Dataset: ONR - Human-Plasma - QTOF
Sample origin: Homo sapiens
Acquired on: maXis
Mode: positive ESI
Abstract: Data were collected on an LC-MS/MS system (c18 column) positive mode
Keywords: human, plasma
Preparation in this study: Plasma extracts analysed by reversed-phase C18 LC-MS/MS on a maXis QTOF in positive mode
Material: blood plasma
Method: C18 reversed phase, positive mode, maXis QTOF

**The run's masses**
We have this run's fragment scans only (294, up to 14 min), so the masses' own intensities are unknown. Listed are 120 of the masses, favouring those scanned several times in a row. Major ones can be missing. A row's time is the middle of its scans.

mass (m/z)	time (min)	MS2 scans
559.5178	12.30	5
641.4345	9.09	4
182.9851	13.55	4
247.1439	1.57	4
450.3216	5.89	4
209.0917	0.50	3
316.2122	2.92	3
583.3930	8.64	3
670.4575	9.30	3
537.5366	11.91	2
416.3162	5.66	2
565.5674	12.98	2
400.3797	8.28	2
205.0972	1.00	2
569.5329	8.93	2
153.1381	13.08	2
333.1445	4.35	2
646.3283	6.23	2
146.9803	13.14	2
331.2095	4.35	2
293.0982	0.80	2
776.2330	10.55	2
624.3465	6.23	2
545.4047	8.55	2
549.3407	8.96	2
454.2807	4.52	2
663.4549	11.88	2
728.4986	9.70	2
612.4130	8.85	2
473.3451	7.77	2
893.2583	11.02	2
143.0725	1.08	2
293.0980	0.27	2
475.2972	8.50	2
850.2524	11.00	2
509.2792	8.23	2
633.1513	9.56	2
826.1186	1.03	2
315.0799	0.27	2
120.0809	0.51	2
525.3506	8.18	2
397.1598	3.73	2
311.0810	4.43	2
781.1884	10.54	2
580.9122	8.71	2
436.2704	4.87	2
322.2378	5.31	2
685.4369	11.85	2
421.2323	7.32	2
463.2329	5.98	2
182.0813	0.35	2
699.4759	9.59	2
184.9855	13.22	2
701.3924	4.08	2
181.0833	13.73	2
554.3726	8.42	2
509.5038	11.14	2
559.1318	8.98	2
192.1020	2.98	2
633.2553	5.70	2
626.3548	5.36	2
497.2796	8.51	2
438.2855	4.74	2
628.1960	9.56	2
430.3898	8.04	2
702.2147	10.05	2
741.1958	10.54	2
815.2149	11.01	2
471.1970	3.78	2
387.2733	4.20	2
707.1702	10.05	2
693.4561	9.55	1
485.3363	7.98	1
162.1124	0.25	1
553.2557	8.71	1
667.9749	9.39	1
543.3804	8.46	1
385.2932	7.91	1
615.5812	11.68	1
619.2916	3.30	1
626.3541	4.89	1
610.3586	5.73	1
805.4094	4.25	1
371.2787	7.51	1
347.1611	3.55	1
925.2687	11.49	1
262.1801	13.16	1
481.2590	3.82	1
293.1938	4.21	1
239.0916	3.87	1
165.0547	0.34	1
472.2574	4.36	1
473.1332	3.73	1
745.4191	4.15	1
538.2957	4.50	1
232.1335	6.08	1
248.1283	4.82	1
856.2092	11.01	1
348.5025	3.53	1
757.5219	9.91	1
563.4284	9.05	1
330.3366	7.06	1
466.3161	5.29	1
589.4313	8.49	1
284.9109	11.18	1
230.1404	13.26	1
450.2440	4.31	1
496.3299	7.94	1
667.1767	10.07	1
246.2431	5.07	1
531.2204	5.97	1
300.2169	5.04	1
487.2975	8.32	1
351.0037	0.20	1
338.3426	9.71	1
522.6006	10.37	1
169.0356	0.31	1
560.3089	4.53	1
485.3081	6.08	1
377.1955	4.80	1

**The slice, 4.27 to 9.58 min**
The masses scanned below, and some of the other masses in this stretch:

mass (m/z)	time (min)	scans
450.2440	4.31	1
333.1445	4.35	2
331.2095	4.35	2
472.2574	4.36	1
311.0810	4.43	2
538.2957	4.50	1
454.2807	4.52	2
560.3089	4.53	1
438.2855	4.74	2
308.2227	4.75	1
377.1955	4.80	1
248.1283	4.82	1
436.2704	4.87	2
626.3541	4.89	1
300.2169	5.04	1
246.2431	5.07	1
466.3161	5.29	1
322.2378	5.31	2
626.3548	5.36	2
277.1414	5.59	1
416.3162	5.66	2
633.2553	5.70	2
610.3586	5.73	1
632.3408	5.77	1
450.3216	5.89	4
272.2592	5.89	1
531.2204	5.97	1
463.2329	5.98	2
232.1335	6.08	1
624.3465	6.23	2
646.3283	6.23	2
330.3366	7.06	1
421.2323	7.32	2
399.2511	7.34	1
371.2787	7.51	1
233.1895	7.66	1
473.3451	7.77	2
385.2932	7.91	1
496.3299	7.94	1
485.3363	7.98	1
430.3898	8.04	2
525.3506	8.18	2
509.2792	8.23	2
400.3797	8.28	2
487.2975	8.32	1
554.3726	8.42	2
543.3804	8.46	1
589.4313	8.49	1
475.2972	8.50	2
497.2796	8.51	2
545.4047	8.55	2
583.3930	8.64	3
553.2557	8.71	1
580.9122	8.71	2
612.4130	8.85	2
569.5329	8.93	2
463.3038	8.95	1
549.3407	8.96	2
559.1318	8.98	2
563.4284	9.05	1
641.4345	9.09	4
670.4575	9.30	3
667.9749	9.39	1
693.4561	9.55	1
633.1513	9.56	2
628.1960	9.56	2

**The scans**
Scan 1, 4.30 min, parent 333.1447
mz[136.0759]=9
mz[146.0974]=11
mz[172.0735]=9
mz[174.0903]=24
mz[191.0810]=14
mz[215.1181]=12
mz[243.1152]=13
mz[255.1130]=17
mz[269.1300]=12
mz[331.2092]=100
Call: Reads as calcium adduct ion (CaC11H25N4O5+). Estimated probability 0.53.

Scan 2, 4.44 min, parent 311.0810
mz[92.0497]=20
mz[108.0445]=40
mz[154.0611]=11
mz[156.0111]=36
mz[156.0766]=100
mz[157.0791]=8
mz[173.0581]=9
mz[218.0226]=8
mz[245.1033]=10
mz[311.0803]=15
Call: [M+H]+ of C12H14N4O4S, probably Sulfadimethoxine, COc1cc(NS(=O)(=O)c2ccc(N)cc2)nc(OC)n1. Estimated probability 0.79. Likely class: Benzene and substituted derivatives.
Structure candidates for C12H14N4O4S [M+H]+, most likely first: 79% Sulfadimethoxine, COc1cc(NS(=O)(=O)c2ccc(N)cc2)nc(OC)n1; 9% sulphamoprine, COc1cc(OC)nc(NS(=O)(=O)c2ccc(N)cc2)n1; 5% Sulfadoxine, COc1ncnc(NS(=O)(=O)c2ccc(N)cc2)c1OC; 7% something else
Fragment ions: 92.0497 = C6H6N+ (piece *c1ccc(N)cc1); 108.0445 = C6H6NO+; 154.0611 = C6H8N3O2+ (piece *Nc1cc(OC)nc(OC)n1); 156.0111 = C6H6NO2S+ (piece *S(=O)(=O)c1ccc(N)cc1); 156.0766 = C6H10N3O2+ (piece *Nc1cc(OC)nc(OC)n1); 218.0226 = C6H8N3O4S+ (piece *S(=O)(=O)Nc1cc(OC)nc(OC)n1); 245.1033 = C12H13N4O2+ loss of H2O2S; 311.0803 = C12H15N4O4S+ (precursor)

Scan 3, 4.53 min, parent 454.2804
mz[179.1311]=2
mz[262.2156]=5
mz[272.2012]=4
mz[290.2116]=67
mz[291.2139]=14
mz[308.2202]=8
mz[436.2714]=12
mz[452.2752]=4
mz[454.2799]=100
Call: C24H40NO7+; most likely C24H39NO7 as [M+H]+. No structure assigned. Estimated probability 0.87.
Fragment ions: 262.2156 = C17H28NO+; 272.2012 = C18H26NO+; 290.2116 = C18H28NO2+

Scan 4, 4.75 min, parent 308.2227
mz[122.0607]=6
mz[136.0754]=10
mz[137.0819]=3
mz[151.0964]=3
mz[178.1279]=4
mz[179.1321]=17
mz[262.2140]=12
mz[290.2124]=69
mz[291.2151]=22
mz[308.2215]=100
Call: C18H30NO3+; most likely C18H29NO3 as [M+H]+. No structure assigned. This scan alone may not settle the call. Estimated probability 0.75.
Fragment ions: 122.0607 = C7H8NO+; 136.0754 = C8H10NO+; 290.2124 = C18H28NO2+ loss of H2O; 308.2215 = C18H30NO3+ (precursor)

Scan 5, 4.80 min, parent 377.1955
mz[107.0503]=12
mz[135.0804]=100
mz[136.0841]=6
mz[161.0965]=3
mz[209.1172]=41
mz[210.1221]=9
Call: [M+H]+ of C21H28O6, probably Bisphenol A bis(2,3-dihydroxypropyl) ether, CC(C)(c1ccc(OCC(O)CO)cc1)c1ccc(OCC(O)CO)cc1. Estimated probability 0.85.
Structure candidates for C21H28O6 [M+H]+, most likely first: 85% Bisphenol A bis(2,3-dihydroxypropyl) ether, CC(C)(c1ccc(OCC(O)CO)cc1)c1ccc(OCC(O)CO)cc1; 15% something else
Fragment ions: 135.0804 = C9H11O+; 209.1172 = C12H17O3+ (piece *C(C)(C)c1ccc(OCC(O)CO)cc1)

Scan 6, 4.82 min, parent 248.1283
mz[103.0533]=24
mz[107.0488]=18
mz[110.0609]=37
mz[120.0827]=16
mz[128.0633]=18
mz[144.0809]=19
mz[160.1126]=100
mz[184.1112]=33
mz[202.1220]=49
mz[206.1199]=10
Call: C14H18NO3+; most likely C14H17NO3 as [M+H]+. No structure assigned. This scan alone may not settle the call. Estimated probability 0.91.
Structure candidates for C14H17NO3 [M+H]+, most likely first: 40% 2-(4-oxopent-2-en-2-ylamino)-3-phenylpropanoic acid, CC(=O)C=C(C)NC(Cc1ccccc1)C(=O)O; 60% something else
Fragment ions: 103.0533 = C8H7+; 107.0488 = C7H7O+; 110.0609 = C6H8NO+; 144.0809 = C10H10N+; 160.1126 = C11H14N+ loss of C3H4O3; 184.1112 = C13H14N+ loss of CH2O2 + H2O; 202.1220 = C13H16NO+ loss of CH2O2

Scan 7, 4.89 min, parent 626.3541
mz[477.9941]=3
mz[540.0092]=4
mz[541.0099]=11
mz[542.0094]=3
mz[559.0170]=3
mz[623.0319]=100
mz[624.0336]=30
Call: The ion is C32H52NO11+. Some main peaks are unassigned, so the spectrum may be mixed.

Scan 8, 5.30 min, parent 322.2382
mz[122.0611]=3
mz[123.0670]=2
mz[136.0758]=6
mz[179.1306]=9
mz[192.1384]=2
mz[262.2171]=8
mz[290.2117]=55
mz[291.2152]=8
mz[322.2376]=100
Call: Tentatively methyl 12-(5-hydroxy-6-methyl-2-pyridinyl)dodecanoate, COC(=O)CCCCCCCCCCCc1ccc(O)c(C)n1 or a related isomer (C19H31NO3, [M+H]+). Estimated probability 0.51.
Structure candidates for C19H31NO3 [M+H]+, most likely first: 27% methyl 12-(5-hydroxy-6-methyl-2-pyridinyl)dodecanoate, COC(=O)CCCCCCCCCCCc1ccc(O)c(C)n1; 73% something else
Fragment ions: 136.0758 = C8H10NO+; 179.1306 = C11H17NO+•; 262.2171 = C17H28NO+ loss of C2H4O2; 290.2117 = C18H28NO2+ loss of CH4O; 322.2376 = C19H32NO3+ (precursor)

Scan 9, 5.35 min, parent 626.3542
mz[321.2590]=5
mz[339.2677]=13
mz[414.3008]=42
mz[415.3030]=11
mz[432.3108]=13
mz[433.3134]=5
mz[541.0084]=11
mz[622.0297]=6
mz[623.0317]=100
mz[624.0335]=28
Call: C32H52NO11+; most likely C32H51NO11 as [M+H]+. No structure assigned. Some main peaks are unassigned, so the spectrum may be mixed.

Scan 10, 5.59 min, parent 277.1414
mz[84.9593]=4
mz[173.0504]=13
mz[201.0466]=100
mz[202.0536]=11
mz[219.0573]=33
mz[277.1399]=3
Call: The ion is C14H22NaO4+. This ion alone may not settle the call. Some main peaks are unassigned, so the spectrum may be mixed.

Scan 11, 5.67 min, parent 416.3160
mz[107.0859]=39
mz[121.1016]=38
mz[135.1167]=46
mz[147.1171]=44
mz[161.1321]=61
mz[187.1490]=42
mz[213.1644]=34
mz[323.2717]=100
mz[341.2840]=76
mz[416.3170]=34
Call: The ion is C26H42NO3+. Estimated probability 1.00.
Fragment ions: 107.0859 = C8H11+; 121.1016 = C9H13+; 135.1167 = C10H15+; 147.1171 = C11H15+; 161.1321 = C12H17+; 187.1490 = C14H19+; 213.1644 = C16H21+; 341.2840 = C24H37O+ loss of C2H5NO2; 416.3170 = C26H42NO3+ (precursor)

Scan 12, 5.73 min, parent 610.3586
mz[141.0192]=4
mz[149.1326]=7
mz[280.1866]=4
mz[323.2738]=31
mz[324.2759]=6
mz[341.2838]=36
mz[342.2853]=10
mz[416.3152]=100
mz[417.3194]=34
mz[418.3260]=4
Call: Tentatively CC(CCC(=O)NCC(=O)O)C1CCC2C3CCC4CC(OC5OC(C(=O)O)C(O)C(O)C5O)CCC4(C)C3CCC12C or a related isomer (C32H51NO10, [M+H]+). Estimated probability 0.59.
Fragment ions: 141.0192 = C6H5O4+; 149.1326 = C11H17+; 323.2738 = C24H35+; 341.2838 = C24H37O+; 416.3152 = C26H42NO3+

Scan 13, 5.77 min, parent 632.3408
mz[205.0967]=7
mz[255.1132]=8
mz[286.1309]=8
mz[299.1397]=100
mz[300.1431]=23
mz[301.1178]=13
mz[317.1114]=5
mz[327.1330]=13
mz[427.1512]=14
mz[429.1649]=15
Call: Comes out with scan 12, and the two masses fit one molecule, C32H51NO10, as [M+H]+ there and [M+Na]+ here. So this ion is probably C32H51NNaO10+.
Structure candidates for C32H51NO10 [M+Na]+, most likely first: 36% CC(CCC(=O)NCC(=O)O)C1CCC2C3CCC4CC(OC5OC(C(=O)O)C(O)C(O)C5O)CCC4(C)C3CCC12C; 64% something else

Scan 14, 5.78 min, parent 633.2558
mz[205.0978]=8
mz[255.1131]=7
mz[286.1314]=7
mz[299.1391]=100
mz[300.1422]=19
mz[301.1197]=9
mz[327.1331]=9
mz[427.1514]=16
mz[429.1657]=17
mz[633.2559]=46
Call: Best ion formula, uncertain: C33H37N4O9+. Estimated probability 0.66.
Fragment ions: 205.0978 = C11H13N2O2+; 255.1131 = C15H15N2O2+; 299.1391 = C17H19N2O3+; 327.1331 = C18H19N2O4+; 427.1514 = C22H23N2O7+; 429.1657 = C22H25N2O7+; 633.2559 = C33H37N4O9+ (precursor)

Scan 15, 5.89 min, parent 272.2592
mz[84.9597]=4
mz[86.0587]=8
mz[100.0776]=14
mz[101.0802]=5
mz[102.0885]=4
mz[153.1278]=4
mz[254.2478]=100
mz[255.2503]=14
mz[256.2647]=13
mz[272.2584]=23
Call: C16H34NO2+; most likely C16H33NO2 as [M+H]+. No structure assigned. This scan alone may not settle the call. Estimated probability 0.74.
Structure candidates for C16H33NO2 [M+H]+, most likely first: 36% 2-(Dodecyldimethylammonio)acetate, CCCCCCCCCCCC[N+](C)(C)CC(=O)[O-]; 5% 4-dodecyl-4-oxidomorpholin-4-ium, CCCCCCCCCCCC[N+]1([O-])CCOCC1; 59% something else
Fragment ions: 254.2478 = C16H32NO+ loss of H2O; 272.2584 = C16H34NO2+ (precursor)

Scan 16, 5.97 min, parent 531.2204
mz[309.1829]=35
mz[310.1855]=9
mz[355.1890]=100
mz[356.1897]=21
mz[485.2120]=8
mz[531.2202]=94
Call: C26H36NaO10+; most likely C26H36O10 as [M+Na]+. No structure assigned. Estimated probability 0.90.
Fragment ions: 309.1829 = C19H26NaO2+; 355.1890 = C20H28NaO4+; 531.2202 = C26H36NaO10+ (precursor)

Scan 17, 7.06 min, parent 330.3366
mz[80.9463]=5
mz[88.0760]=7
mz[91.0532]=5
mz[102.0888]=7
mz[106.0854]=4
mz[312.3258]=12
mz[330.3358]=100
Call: C20H44NO2+; most likely C20H43NO2 as [M+H]+. No structure assigned. This scan alone may not settle the call. Estimated probability 0.71.
Fragment ions: 88.0760 = C4H10NO+; 106.0854 = C4H12NO2+; 312.3258 = C20H42NO+ loss of H2O; 330.3358 = C20H44NO2+ (precursor)

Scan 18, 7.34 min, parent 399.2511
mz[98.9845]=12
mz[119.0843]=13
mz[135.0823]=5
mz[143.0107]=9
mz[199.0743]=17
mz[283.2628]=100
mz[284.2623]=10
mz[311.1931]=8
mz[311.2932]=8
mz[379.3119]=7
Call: Best ion formula, uncertain: C18H40O7P+. Some main peaks are unassigned, so the spectrum may be mixed.

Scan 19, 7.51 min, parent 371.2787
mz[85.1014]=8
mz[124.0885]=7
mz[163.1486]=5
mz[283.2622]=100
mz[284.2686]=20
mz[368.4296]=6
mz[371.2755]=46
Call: Candidate ion formulas, none certain: C21H39O5+ 0.53. If right, neutral C21H38O5, [M+H]+. Under C21H39O5+: fragment formulas: 283.2622 C18H35O2+, 163.1486 C12H19+, 85.1014 C6H13+.

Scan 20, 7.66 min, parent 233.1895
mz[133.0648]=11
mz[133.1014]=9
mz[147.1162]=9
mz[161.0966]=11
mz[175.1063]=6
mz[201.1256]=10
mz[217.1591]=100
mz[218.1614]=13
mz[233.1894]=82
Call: C16H25O+; most likely C16H24O as [M+H]+. No structure assigned. Estimated probability 0.79.
Structure candidates for C16H24O [M+H]+, most likely first: 10% 1-(3,5-ditert-butylphenyl)ethanone, CC(=O)c1cc(C(C)(C)C)cc(C(C)(C)C)c1; 90% something else
Fragment ions: 133.0648 = C9H9O+; 133.1014 = C10H13+; 147.1162 = C11H15+ loss of C5H10O; 161.0966 = C11H13O+ loss of C5H12; 217.1591 = C15H21O+ loss of CH4; 233.1894 = C16H25O+ (precursor)

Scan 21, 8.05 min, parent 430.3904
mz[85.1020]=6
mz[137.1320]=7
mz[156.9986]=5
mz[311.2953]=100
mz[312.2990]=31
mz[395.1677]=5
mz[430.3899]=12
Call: Tentatively bis(2-hydroxyethyl)-methyl-(2-octadecanoyloxyethyl)azanium, CCCCCCCCCCCCCCCCCC(=O)OCC[N+](C)(CCO)CCO or a related isomer (C25H52NO4, [M]+). Estimated probability 0.61.
Fragment ions: 85.1020 = C6H13+; 137.1320 = C10H17+; 311.2953 = C20H39O2+; 430.3899 = C25H52NO4+ (precursor)

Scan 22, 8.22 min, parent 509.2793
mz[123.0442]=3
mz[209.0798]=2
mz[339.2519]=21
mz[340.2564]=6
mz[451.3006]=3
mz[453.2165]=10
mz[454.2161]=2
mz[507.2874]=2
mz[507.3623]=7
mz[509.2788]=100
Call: Best ion formula, uncertain: C29H43NaO4P+. This ion alone may not settle the call.

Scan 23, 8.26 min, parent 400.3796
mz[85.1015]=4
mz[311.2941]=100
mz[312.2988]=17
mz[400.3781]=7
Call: Tentatively 2-hydroxyethyl-dimethyl-(2-octadecanoyloxyethyl)azanium, CCCCCCCCCCCCCCCCCC(=O)OCC[N+](C)(C)CCO or a related isomer (C24H50NO3, [M]+). Estimated probability 0.51.
Structure candidates for C24H50NO3 [M]+, most likely first: 42% 2-hydroxyethyl-dimethyl-(2-octadecanoyloxyethyl)azanium, CCCCCCCCCCCCCCCCCC(=O)OCC[N+](C)(C)CCO; 58% something else
Fragment ions: 311.2941 = C20H39O2+ loss of C4H11NO; 400.3781 = C24H50NO3+ (precursor)

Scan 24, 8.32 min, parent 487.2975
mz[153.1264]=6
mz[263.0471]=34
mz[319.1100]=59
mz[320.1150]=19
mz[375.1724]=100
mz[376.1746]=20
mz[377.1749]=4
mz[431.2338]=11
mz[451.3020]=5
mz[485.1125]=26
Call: [M+H]+ of C29H43O4P; best candidate, uncertain: CC(C)(C)c1cc2c(c(C(C)(C)C)c1)OP(=O)(O)Oc1c(cc(C(C)(C)C)cc1C(C)(C)C)C2. Estimated probability 0.58. Likely class: Organic phosphoric acids and derivatives.
Structure candidates for C29H43O4P [M+H]+, most likely first: 58% CC(C)(C)c1cc2c(c(C(C)(C)C)c1)OP(=O)(O)Oc1c(cc(C(C)(C)C)cc1C(C)(C)C)C2; 42% something else
Fragment ions: 153.1264 = C10H17O+; 263.0471 = C13H12O4P+; 319.1100 = C17H20O4P+; 375.1724 = C21H28O4P+; 431.2338 = C25H36O4P+ loss of C4H8

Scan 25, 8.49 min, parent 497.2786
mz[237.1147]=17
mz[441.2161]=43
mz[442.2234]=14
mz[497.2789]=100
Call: Best ion formula, uncertain: C32H37N2O3+. This scan alone may not settle the call. Estimated probability 0.70.
Fragment ions: 237.1147 = C16H15NO+•; 441.2161 = C28H29N2O3+ loss of C4H8; 442.2234 = C28H30N2O3+•; 497.2789 = C32H37N2O3+ (precursor)

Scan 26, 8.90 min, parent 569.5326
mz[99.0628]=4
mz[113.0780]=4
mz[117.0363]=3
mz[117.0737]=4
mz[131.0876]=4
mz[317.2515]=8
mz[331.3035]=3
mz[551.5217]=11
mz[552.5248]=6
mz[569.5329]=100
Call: Losses from the precursor: H2O to 551.5217.

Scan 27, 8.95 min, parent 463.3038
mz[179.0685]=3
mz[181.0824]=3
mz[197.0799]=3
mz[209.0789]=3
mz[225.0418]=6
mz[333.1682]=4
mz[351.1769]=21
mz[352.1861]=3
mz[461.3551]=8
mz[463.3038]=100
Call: Best ion formula, uncertain: C25H44NaO6+. Estimated probability 0.66.
Fragment ions: 179.0685 = C8H12NaO3+; 197.0799 = C10H13O4+; 209.0789 = C9H14NaO4+; 333.1682 = C17H26NaO5+; 351.1769 = C17H28NaO6+; 463.3038 = C25H44NaO6+ (precursor)

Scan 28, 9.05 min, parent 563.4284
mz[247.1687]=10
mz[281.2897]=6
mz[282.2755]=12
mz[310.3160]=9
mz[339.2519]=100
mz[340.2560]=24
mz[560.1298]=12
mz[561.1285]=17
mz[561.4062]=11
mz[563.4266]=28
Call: C32H60NaO6+; most likely C32H60O6 as [M+Na]+. No structure assigned. This scan alone may not settle the call. Estimated probability 0.72.
Fragment ions: 247.1687 = C16H23O2+; 563.4266 = C32H60NaO6+ (precursor)

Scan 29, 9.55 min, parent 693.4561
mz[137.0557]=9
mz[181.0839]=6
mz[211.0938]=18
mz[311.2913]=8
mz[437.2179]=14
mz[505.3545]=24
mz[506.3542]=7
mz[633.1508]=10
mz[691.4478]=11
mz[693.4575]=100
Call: The ion is C37H66NaO10+. This scan alone may not settle the call.

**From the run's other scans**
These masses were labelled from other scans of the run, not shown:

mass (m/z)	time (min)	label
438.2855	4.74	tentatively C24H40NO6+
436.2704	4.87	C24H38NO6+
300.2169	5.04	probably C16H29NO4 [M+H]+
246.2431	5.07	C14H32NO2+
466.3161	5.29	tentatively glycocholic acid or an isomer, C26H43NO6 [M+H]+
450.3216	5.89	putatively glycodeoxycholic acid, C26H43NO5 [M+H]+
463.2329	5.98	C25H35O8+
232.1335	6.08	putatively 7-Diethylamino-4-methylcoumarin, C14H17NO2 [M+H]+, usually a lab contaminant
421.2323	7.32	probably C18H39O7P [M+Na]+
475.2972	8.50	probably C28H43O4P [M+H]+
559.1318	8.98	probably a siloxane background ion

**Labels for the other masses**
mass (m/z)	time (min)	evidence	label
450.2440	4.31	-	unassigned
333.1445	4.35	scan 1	probably a calcium adduct ion
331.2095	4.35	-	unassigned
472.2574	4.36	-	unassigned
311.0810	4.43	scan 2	likely Sulfadimethoxine, C12H14N4O4S [M+H]+, often an added standard
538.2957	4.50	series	likely a PEG-type polymer or detergent, one of a series 44.026 Da apart in neutral mass
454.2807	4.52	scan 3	probably C24H39NO7 [M+H]+
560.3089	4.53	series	likely a PEG-type polymer or detergent, one of a series 44.026 Da apart in neutral mass
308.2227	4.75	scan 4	probably C18H29NO3 [M+H]+
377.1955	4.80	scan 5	likely Bisphenol A bis(2,3-dihydroxypropyl) ether, C21H28O6 [M+H]+, usually a lab contaminant
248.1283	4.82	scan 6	probably C14H17NO3 [M+H]+
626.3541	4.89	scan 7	probably C32H52NO11+ (the spectrum may be mixed)
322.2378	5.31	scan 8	tentatively methyl 12-(5-hydroxy-6-methyl-2-pyridinyl)dodecanoate or an isomer, C19H31NO3 [M+H]+
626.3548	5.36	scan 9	probably C32H51NO11 [M+H]+ (the spectrum may be mixed)
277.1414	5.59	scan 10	probably C14H22NaO4+ (the spectrum may be mixed)
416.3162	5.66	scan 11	C26H42NO3+
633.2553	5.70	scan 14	tentatively C33H37N4O9+
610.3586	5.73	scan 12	tentatively CC(CCC(=O)NCC(=O)O)C1CCC2C3CCC4CC(OC5OC(C(=O)O)C(O)C(O)C5O)CCC4(C)C3CCC12C or an isomer, C32H51NO10 [M+H]+
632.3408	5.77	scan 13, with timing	probably [M+Na]+ of the molecule that gives 610.3586 (C32H51NO10)
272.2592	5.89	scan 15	probably C16H33NO2 [M+H]+
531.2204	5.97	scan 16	probably C26H36O10 [M+Na]+
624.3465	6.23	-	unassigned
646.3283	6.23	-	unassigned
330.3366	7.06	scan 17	probably C20H43NO2 [M+H]+
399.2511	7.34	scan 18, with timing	probably [M+H]+ of the molecule that gives 421.2323 (C18H39O7P)
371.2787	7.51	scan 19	unassigned
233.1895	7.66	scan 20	probably C16H24O [M+H]+
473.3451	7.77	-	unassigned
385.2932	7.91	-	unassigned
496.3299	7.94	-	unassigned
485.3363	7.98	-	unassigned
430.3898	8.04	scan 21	tentatively bis(2-hydroxyethyl)-methyl-(2-octadecanoyloxyethyl)azanium or an isomer, C25H52NO4 [M]+, usually a lab contaminant
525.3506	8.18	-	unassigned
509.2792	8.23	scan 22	tentatively C29H43NaO4P+
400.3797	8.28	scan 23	tentatively 2-hydroxyethyl-dimethyl-(2-octadecanoyloxyethyl)azanium or an isomer, C24H50NO3 [M]+, usually a lab contaminant
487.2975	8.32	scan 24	tentatively CC(C)(C)c1cc2c(c(C(C)(C)C)c1)OP(=O)(O)Oc1c(cc(C(C)(C)C)cc1C(C)(C)C)C2, C29H43O4P [M+H]+, usually a lab contaminant
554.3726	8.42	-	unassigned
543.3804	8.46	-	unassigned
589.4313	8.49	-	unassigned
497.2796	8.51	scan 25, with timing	tentatively C32H37N2O3+, though it may just be [M+Na]+ of the molecule that gives 475.2972 (C28H43O4P)
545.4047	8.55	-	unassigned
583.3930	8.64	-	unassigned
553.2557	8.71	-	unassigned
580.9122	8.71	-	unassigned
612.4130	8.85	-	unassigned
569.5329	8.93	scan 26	unassigned
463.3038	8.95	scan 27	tentatively C25H44NaO6+
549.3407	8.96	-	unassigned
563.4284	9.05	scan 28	probably C32H60O6 [M+Na]+
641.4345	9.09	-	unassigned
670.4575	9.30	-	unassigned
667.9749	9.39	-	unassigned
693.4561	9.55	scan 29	probably C37H66NaO10+
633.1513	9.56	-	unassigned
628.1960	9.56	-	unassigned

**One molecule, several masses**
- At 5.73 min, 2 masses probably come from one molecule, tentatively CC(CCC(=O)NCC(=O)O)C1CCC2C3CCC4CC(OC5OC(C(=O)O)C(O)C(O)C5O)CCC4(C)C3CCC12C or an isomer (C32H51NO10): 610.3586 [M+H]+ and 632.3408 [M+Na]+.
- At 7.32 min, 2 masses probably come from one molecule, C18H39O7P: 421.2323 [M+Na]+ and 399.2511 [M+H]+.